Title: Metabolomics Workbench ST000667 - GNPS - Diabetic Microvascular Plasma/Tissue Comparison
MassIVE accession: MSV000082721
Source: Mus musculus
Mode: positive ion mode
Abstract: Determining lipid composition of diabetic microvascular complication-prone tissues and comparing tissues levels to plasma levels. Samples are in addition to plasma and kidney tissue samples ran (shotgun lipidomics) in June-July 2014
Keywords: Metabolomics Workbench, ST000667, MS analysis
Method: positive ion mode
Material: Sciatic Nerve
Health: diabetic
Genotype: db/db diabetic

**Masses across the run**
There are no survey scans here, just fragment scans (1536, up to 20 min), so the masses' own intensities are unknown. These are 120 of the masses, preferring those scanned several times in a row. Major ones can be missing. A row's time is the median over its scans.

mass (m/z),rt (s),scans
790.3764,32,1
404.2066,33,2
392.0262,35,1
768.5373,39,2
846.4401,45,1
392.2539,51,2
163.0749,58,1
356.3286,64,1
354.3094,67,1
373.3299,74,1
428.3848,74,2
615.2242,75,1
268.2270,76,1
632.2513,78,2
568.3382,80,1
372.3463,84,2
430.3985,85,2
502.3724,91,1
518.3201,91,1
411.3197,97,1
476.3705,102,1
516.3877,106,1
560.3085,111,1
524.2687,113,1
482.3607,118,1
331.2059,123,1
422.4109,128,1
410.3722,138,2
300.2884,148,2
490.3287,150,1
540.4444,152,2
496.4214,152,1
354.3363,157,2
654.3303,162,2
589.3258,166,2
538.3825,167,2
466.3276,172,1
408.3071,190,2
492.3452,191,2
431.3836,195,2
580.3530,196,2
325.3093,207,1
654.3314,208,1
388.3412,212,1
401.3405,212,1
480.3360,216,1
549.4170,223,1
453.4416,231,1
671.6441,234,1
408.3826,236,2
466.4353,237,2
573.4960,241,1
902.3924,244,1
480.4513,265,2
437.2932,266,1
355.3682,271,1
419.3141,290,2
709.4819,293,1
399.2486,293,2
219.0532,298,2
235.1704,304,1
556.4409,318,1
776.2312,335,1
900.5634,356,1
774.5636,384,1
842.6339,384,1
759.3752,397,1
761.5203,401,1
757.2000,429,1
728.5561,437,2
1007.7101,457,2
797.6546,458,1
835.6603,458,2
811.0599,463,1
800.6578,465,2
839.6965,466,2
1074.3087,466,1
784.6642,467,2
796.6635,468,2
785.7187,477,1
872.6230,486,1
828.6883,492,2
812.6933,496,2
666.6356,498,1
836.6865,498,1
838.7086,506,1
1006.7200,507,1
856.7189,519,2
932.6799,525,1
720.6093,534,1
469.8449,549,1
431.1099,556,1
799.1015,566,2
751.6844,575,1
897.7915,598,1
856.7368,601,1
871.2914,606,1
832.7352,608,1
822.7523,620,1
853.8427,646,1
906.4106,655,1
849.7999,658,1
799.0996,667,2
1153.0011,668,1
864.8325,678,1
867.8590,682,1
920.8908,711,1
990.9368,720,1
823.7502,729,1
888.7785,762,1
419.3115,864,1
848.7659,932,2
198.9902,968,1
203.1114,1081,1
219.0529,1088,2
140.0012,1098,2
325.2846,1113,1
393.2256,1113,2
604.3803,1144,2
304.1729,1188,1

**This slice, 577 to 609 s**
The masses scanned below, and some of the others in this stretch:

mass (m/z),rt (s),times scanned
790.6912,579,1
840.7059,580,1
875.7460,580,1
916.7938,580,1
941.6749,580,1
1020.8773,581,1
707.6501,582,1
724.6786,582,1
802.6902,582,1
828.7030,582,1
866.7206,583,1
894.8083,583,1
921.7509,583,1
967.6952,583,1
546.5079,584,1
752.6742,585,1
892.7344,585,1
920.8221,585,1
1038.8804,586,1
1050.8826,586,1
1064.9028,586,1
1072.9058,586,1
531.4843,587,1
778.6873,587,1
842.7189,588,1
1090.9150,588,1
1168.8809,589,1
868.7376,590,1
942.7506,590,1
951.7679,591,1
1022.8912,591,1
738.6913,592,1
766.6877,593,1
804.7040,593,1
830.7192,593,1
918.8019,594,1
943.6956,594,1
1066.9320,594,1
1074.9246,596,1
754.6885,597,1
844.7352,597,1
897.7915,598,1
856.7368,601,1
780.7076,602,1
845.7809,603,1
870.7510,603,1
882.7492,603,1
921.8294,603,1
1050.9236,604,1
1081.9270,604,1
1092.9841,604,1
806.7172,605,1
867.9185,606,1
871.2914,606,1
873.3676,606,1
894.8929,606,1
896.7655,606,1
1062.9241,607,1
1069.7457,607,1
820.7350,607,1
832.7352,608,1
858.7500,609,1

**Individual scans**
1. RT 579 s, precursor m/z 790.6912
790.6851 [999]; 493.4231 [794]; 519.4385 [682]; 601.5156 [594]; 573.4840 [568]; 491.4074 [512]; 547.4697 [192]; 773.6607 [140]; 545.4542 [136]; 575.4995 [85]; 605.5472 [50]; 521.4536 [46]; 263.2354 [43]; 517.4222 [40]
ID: Level 3: TG 46:3 | C49H88O6 | [M+NH4]+.
Peak formulas, by exact mass:
790.6851 = precursor
605.5472 = C39H73O4+
547.4697 = C35H63O4+
545.4542 = C35H61O4+
521.4536 = C33H61O4+
519.4385 = C33H59O4+
493.4231 = C31H57O4+
491.4074 = C31H55O4+

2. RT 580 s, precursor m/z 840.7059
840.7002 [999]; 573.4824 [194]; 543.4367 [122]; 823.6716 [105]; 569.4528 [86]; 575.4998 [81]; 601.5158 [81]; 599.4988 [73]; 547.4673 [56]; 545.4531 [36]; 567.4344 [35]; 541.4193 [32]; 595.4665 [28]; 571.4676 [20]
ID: Precursor ion composition C53H94NO6+; no structure assigned.
Peak formulas, by exact mass:
840.7002 = precursor
601.5158 = C39H69O4+

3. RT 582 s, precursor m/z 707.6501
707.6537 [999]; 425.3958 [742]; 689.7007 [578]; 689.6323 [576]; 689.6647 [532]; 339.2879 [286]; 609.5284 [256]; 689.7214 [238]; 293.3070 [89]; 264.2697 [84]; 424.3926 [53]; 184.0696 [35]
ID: Ion formula C45H87O5+; adduct and structure open. This ion alone may not settle the call.

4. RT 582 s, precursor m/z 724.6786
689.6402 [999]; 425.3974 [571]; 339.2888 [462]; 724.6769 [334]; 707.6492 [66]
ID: DG 18:1_24:0, C45H86O5, [M+NH4]+; diacylglycerol by its class-specific fragments.
Peak formulas, by exact mass:
724.6769 = precursor
425.3974 = C27H53O3+
339.2888 = C21H39O3+

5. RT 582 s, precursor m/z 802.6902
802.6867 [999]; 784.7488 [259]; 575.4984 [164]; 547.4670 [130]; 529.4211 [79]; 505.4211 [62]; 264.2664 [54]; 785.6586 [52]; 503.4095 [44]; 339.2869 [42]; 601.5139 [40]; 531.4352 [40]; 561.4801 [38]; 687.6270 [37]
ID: [M+NH4]+ of TG 47:4, C50H88O6 (rule-based lipid annotation). Sum composition; the individual chains are not resolved.
Peak formulas, by exact mass:
802.6867 = precursor
687.6270 = C45H83O4+
503.4095 = C32H55O4+

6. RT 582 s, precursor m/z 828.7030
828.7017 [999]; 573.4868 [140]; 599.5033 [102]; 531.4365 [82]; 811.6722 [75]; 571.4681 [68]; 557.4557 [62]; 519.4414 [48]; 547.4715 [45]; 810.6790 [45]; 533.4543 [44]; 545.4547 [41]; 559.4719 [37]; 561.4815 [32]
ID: Formula only (level 4): ion C52H94NO6+; adduct uncertain.
Peak formulas, by exact mass:
828.7017 = precursor
810.6790 = C52H90O6+•
599.5033 = C39H67O4+
573.4868 = C37H65O4+
559.4719 = C36H63O4+
557.4557 = C36H61O4+
547.4715 = C35H63O4+
545.4547 = C35H61O4+
533.4543 = C34H61O4+
519.4414 = C33H59O4+

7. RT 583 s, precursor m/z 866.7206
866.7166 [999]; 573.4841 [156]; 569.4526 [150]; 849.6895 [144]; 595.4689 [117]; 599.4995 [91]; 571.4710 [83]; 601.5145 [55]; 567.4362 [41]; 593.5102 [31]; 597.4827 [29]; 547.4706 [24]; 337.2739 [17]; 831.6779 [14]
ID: The ion is best explained as C55H96NO6+.
Peak formulas, by exact mass:
866.7166 = precursor
595.4689 = C39H63O4+
571.4710 = C37H63O4+
547.4706 = C35H63O4+
337.2739 = C21H37O3+

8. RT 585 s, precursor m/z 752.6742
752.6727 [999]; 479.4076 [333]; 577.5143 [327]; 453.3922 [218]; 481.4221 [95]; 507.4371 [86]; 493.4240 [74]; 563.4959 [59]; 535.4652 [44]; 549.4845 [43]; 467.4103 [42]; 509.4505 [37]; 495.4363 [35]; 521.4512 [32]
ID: Lipid: TG 43:1 (C46H86O6, [M+NH4]+). Sum composition; the individual chains are not resolved.
Peak formulas, by exact mass:
752.6727 = precursor
493.4240 = C31H57O4+
479.4076 = C30H55O4+
467.4103 = C29H55O4+
453.3922 = C28H53O4+

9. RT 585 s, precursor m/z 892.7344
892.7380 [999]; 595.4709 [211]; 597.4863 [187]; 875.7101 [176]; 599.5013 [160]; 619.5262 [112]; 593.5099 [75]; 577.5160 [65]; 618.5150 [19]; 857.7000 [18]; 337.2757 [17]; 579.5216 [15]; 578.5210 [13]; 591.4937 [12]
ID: [M+NH4]+ of TG 54:8, C57H94O6 (rule-based lipid annotation).
Peak formulas, by exact mass:
892.7380 = precursor
875.7101 = C57H95O6+
857.7000 = C57H93O5+
619.5262 = C39H71O5+
599.5013 = C39H67O4+
597.4863 = C39H65O4+
595.4709 = C39H63O4+
577.5160 = C37H69O4+
337.2757 = C21H37O3+

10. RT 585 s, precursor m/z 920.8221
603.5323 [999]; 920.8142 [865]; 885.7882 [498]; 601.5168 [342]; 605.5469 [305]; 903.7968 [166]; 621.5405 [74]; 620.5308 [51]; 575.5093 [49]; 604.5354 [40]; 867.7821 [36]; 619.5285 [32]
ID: Precursor loses NH3 to 903.7968, H2O + NH3 to 885.7882. No formula scored well. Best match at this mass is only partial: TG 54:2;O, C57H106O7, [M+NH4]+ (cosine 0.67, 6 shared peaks).

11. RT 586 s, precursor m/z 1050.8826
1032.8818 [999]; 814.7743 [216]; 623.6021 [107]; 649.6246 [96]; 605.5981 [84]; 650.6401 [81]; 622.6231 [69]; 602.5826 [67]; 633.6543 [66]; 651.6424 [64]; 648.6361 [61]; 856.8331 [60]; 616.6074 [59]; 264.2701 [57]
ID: A weak lead: HexCer 57:3;O4, C63H119NO10, [M+H]+.
Peak formulas, by exact mass:
1032.8818 = C63H118NO9+
814.7743 = C54H102O4+•
651.6424 = C46H83O+
633.6543 = C43H85O2+
616.6074 = C41H78NO2+
264.2701 = C18H34N+

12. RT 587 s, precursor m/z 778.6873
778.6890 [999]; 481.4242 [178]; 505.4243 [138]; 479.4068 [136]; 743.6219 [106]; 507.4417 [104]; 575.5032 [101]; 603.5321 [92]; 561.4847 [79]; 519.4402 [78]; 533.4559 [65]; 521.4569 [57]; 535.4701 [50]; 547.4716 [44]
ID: Level 3: TG 45:2 | C48H88O6 | [M+NH4]+.
Peak formulas, by exact mass:
778.6890 = precursor
603.5321 = C39H71O4+
575.5032 = C37H67O4+
561.4847 = C36H65O4+
547.4716 = C35H63O4+
535.4701 = C34H63O4+
533.4559 = C34H61O4+
521.4569 = C33H61O4+
519.4402 = C33H59O4+
507.4417 = C32H59O4+
505.4243 = C32H57O4+
481.4242 = C30H57O4+

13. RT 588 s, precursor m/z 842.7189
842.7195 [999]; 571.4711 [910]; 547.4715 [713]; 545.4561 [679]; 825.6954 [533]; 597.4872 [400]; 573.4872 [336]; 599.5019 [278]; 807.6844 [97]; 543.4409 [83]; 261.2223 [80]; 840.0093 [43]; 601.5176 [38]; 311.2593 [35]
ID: Level 3: TG 50:5 | C53H92O6 | [M+NH4]+.
Peak formulas, by exact mass:
842.7195 = precursor
825.6954 = C53H93O6+
807.6844 = C53H91O5+
601.5176 = C39H69O4+
599.5019 = C39H67O4+
597.4872 = C39H65O4+
573.4872 = C37H65O4+
571.4711 = C37H63O4+
547.4715 = C35H63O4+
545.4561 = C35H61O4+
543.4409 = C35H59O4+
261.2223 = C18H29O+

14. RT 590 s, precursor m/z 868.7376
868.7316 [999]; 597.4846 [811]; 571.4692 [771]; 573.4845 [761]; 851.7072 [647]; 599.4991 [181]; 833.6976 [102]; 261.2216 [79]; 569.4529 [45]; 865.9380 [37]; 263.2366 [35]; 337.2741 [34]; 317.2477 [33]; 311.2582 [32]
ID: [M+NH4]+ of TG 52:6, C55H94O6 (rule-based lipid annotation).
Peak formulas, by exact mass:
868.7316 = precursor
833.6976 = C55H93O5+
597.4846 = C39H65O4+
571.4692 = C37H63O4+
337.2741 = C21H37O3+
317.2477 = C21H33O2+
263.2366 = C18H31O+
261.2216 = C18H29O+

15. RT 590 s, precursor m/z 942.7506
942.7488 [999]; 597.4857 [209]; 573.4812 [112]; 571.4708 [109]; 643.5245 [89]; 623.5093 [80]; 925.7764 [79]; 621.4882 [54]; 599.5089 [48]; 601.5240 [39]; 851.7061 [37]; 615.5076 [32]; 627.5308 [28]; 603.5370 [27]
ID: Ion formula C61H100NO6+; adduct and structure open. Likely class: Glycerolipids.
Peak formulas, by exact mass:
942.7488 = precursor
851.7061 = C54H93NO6+•
621.4882 = C41H65O4+
603.5370 = C39H71O4+
597.4857 = C39H65O4+
571.4708 = C37H63O4+

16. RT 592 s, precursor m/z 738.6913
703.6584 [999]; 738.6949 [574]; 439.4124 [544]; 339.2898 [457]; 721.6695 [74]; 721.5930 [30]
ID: Level 3: DG 18:1_25:0 | C46H88O5 | [M+NH4]+.
Peak formulas, by exact mass:
738.6949 = precursor
721.6695 = C46H89O5+
703.6584 = C46H87O4+
439.4124 = C28H55O3+
339.2898 = C21H39O3+

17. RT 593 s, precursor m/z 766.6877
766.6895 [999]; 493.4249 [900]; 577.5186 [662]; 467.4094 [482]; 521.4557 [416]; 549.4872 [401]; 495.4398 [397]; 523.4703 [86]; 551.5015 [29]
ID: Level 3: TG 44:1 | C47H88O6 | [M+NH4]+. Sum composition; the individual chains are not resolved.
Peak formulas, by exact mass:
766.6895 = precursor
577.5186 = C37H69O4+
549.4872 = C35H65O4+
523.4703 = C33H63O4+
521.4557 = C33H61O4+
495.4398 = C31H59O4+
493.4249 = C31H57O4+
467.4094 = C29H55O4+

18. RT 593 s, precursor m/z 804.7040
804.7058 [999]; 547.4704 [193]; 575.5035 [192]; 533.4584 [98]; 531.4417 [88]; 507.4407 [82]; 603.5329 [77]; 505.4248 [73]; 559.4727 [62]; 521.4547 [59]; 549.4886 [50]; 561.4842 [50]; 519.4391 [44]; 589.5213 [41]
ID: Level 3: TG 47:3 | C50H90O6 | [M+NH4]+.
Peak formulas, by exact mass:
804.7058 = precursor
603.5329 = C39H71O4+
589.5213 = C38H69O4+
575.5035 = C37H67O4+
559.4727 = C36H63O4+
549.4886 = C35H65O4+
547.4704 = C35H63O4+
533.4584 = C34H61O4+
531.4417 = C34H59O4+
521.4547 = C33H61O4+
519.4391 = C33H59O4+
507.4407 = C32H59O4+
505.4248 = C32H57O4+

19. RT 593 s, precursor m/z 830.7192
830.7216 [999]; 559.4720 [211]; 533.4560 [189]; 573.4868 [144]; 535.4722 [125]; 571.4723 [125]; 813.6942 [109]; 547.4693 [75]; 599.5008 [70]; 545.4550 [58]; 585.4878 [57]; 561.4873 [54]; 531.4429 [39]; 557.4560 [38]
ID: triacylglycerol; TG 49:4; C52H92O6; [M+NH4]+. Sum composition; the individual chains are not resolved.
Peak formulas, by exact mass:
830.7216 = precursor
813.6942 = C52H93O6+
599.5008 = C39H67O4+
585.4878 = C38H65O4+
573.4868 = C37H65O4+
571.4723 = C37H63O4+
561.4873 = C36H65O4+
559.4720 = C36H63O4+
557.4560 = C36H61O4+
547.4693 = C35H63O4+
545.4550 = C35H61O4+
535.4722 = C34H63O4+
533.4560 = C34H61O4+
531.4429 = C34H59O4+

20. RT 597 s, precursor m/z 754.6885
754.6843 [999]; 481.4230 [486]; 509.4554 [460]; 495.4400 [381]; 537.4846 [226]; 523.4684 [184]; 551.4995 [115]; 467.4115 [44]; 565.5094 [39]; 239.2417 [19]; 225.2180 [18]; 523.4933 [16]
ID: [M+NH4]+ of TG 43:0, C46H88O6 (rule-based lipid annotation).
Peak formulas, by exact mass:
754.6843 = precursor
509.4554 = C32H61O4+
495.4400 = C31H59O4+
481.4230 = C30H57O4+
467.4115 = C29H55O4+

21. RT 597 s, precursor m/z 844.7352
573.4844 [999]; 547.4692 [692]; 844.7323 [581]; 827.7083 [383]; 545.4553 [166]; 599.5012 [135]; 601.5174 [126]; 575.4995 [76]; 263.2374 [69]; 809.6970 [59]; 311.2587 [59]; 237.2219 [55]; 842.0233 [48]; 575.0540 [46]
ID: Lipid: TG 50:4 (C53H94O6, [M+NH4]+).
Peak formulas, by exact mass:
844.7323 = precursor
827.7083 = C53H95O6+
601.5174 = C39H69O4+
599.5012 = C39H67O4+
547.4692 = C35H63O4+
545.4553 = C35H61O4+
311.2587 = C19H35O3+
263.2374 = C18H31O+
237.2219 = C16H29O+

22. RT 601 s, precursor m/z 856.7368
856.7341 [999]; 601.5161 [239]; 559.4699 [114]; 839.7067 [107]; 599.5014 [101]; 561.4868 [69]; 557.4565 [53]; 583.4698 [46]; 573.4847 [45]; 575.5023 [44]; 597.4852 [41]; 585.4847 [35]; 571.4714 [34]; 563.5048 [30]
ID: Ion formula C54H98NO6+; adduct and structure open. Likely class: Glycerolipids.
Peak formulas, by exact mass:
856.7341 = precursor
601.5161 = C39H69O4+
599.5014 = C39H67O4+
597.4852 = C39H65O4+
585.4847 = C38H65O4+
583.4698 = C38H63O4+
575.5023 = C37H67O4+
573.4847 = C37H65O4+
571.4714 = C37H63O4+
563.5048 = C36H67O4+
561.4868 = C36H65O4+
559.4699 = C36H63O4+
557.4565 = C36H61O4+

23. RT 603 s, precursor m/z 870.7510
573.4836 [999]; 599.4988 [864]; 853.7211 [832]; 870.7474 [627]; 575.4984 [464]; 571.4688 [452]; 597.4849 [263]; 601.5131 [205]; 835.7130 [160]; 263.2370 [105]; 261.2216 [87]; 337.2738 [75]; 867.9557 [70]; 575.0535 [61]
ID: The ion is best explained as C55H100NO6+.
Peak formulas, by exact mass:
870.7474 = precursor
835.7130 = C55H95O5+
597.4849 = C39H65O4+
337.2738 = C21H37O3+
263.2370 = C18H31O+
261.2216 = C18H29O+

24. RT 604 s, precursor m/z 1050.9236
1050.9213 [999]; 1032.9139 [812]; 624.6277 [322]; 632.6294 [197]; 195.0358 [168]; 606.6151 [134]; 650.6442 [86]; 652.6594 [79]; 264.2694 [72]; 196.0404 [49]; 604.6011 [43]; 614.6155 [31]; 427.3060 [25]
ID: C64H124NO9+; most likely C64H123NO9 as [M+H]+. No structure assigned. A better scan would help confirm this.
Peak formulas, by exact mass:
1050.9213 = precursor
1032.9139 = C64H122NO8+
652.6594 = C42H86NO3+
650.6442 = C42H84NO3+
624.6277 = C40H82NO3+
606.6151 = C40H80NO2+
604.6011 = C40H78NO2+
264.2694 = C18H34N+
Possible structures for C64H123NO9 [M+H]+ (probability):
CCCCCCCCCCCCCC=CC(O)C(COC1OC(CO)C(O)C(O)C1OC(=O)CCCCCCCCCCCCCCC)NC(=O)CCCCCCCCCCCCCCCCCCCCCCC (in silico), p=14%
CCCCCCCCCCCCCC=CC(O)C(COC1OC(COC(=O)CCCCCCCCCCCCCCC)C(O)C(O)C1O)NC(=O)CCCCCCCCCCCCCCCCCCCCCCC (in silico), p=5%
none of these, p=81%

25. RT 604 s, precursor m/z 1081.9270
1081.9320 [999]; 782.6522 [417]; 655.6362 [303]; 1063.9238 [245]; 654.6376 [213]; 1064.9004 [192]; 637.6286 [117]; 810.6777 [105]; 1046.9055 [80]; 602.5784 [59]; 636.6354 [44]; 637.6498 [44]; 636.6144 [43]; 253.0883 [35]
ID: C64H125N2O10+; most likely C64H121NO10 as [M+NH4]+. No structure assigned. A better scan would help confirm this.
Peak formulas, by exact mass:
1081.9320 = precursor
1064.9004 = C64H122NO10+
1063.9238 = C64H123N2O9+
810.6777 = C48H92NO8+
782.6522 = C46H88NO8+
654.6376 = C41H84NO4+
637.6498 = C42H85O3+
637.6286 = C40H81N2O3+
602.5784 = C39H74N2O2+•
Possible structures for C64H121NO10 [M+NH4]+ (probability):
CCCCCCCCCCCCCC=CC(O)C(COC1OC(CO)C(O)C(O)C1O)NC(=O)CCCCCCCCCC=CCCCCCCCCCCCCCCOC(=O)CCCCCCCCCCCCC, p=8%
CCCCCCC=CCCCCCCCCCC(=O)OC1C(OCC(NC(=O)C(O)CCCCCCCCCCCCCCCCCCCC)C(O)C=CCCCCCCCCCCCCC)OC(CO)C(O)C1O, p=4%
CCCCCCCCC=CCCCCCCCC(=O)OCCCCCCCCCCCCCCCCCCCCCCCCCC(=O)NC(COC1OC(CO)C(O)C(O)C1O)C(O)C=CCCCCCCCCC, p=3%
CCCCCCCCC=CCCCCCCCC(=O)OCCCCCCCCCCCCCCCCCCCCCC(=O)NC(COC1OC(CO)C(O)C(O)C1O)C(O)C=CCCCCCCCCCCCCC (in silico), p=3%
CCCCCCCCC=CCCCCCCCC(=O)OCCCCCCCCCCCCCCCCCCCCCCCC(=O)NC(COC1OC(CO)C(O)C(O)C1O)C(O)C=CCCCCCCCCCCC (in silico), p=3%
none of these, p=79%

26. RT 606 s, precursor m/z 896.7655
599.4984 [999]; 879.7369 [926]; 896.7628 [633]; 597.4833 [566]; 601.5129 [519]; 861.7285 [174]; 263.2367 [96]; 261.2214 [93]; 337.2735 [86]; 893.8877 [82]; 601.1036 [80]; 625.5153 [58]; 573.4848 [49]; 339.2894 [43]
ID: The ion is best explained as C57H102NO6+.
Peak formulas, by exact mass:
896.7628 = precursor
861.7285 = C57H97O5+
573.4848 = C37H65O4+
339.2894 = C21H39O3+
337.2735 = C21H37O3+
263.2367 = C18H31O+
261.2214 = C18H29O+

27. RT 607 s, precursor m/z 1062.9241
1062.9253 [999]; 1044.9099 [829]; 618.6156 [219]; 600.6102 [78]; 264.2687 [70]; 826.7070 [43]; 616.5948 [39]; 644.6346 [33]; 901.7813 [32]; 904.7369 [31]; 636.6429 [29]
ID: Ion formula C65H124NO9+; adduct and structure open.

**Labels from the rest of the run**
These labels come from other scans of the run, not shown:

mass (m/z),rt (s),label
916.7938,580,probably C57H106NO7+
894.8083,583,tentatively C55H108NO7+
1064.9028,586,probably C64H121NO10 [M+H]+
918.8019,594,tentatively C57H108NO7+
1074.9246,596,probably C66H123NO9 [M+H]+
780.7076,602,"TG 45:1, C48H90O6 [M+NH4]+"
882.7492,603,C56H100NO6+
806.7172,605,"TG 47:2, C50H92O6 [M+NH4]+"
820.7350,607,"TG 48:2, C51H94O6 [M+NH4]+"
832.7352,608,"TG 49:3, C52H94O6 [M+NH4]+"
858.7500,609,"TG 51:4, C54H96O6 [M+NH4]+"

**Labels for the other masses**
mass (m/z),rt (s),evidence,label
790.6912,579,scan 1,"TG 46:3, C49H88O6 [M+NH4]+"
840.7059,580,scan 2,C53H94NO6+
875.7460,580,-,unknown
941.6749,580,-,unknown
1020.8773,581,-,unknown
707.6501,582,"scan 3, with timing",probably [M+H]+ of the molecule that gives 724.6786 (DG 18:1_24:0)
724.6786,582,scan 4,"DG 18:1_24:0, C45H86O5 [M+NH4]+"
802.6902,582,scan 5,"TG 47:4, C50H88O6 [M+NH4]+"
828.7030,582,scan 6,C52H94NO6+
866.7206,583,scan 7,C55H96NO6+
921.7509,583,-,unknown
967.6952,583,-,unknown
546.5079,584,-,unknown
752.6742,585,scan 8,"TG 43:1, C46H86O6 [M+NH4]+"
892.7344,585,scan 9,"TG 54:8, C57H94O6 [M+NH4]+"
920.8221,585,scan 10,unknown
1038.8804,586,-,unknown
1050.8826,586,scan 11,"tentatively HexCer 57:3;O4, C63H119NO10 [M+H]+"
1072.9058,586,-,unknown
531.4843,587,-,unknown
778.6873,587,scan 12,"TG 45:2, C48H88O6 [M+NH4]+"
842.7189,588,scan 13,"TG 50:5, C53H92O6 [M+NH4]+"
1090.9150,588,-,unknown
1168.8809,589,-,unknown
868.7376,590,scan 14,"TG 52:6, C55H94O6 [M+NH4]+"
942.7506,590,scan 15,C61H100NO6+
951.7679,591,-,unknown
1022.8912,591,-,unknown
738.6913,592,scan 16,"DG 18:1_25:0, C46H88O5 [M+NH4]+"
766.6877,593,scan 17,"TG 44:1, C47H88O6 [M+NH4]+"
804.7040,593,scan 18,"TG 47:3, C50H90O6 [M+NH4]+"
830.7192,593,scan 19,"TG 49:4, C52H92O6 [M+NH4]+"
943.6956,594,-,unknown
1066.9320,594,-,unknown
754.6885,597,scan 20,"TG 43:0, C46H88O6 [M+NH4]+"
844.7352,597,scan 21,"TG 50:4, C53H94O6 [M+NH4]+"
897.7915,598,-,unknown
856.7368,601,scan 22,C54H98NO6+
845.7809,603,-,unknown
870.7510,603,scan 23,C55H100NO6+
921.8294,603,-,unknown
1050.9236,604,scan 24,probably C64H123NO9 [M+H]+
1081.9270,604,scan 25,probably C64H121NO10 [M+NH4]+
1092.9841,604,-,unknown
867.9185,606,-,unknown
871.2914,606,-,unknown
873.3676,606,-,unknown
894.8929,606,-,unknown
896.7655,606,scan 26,C57H102NO6+
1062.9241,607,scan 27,probably C65H124NO9+
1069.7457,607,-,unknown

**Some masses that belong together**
- At 582 s, 2 masses probably come from one molecule, DG 18:1_24:0 (C45H86O5): 724.6786 [M+NH4]+ and 707.6501 [M+H]+.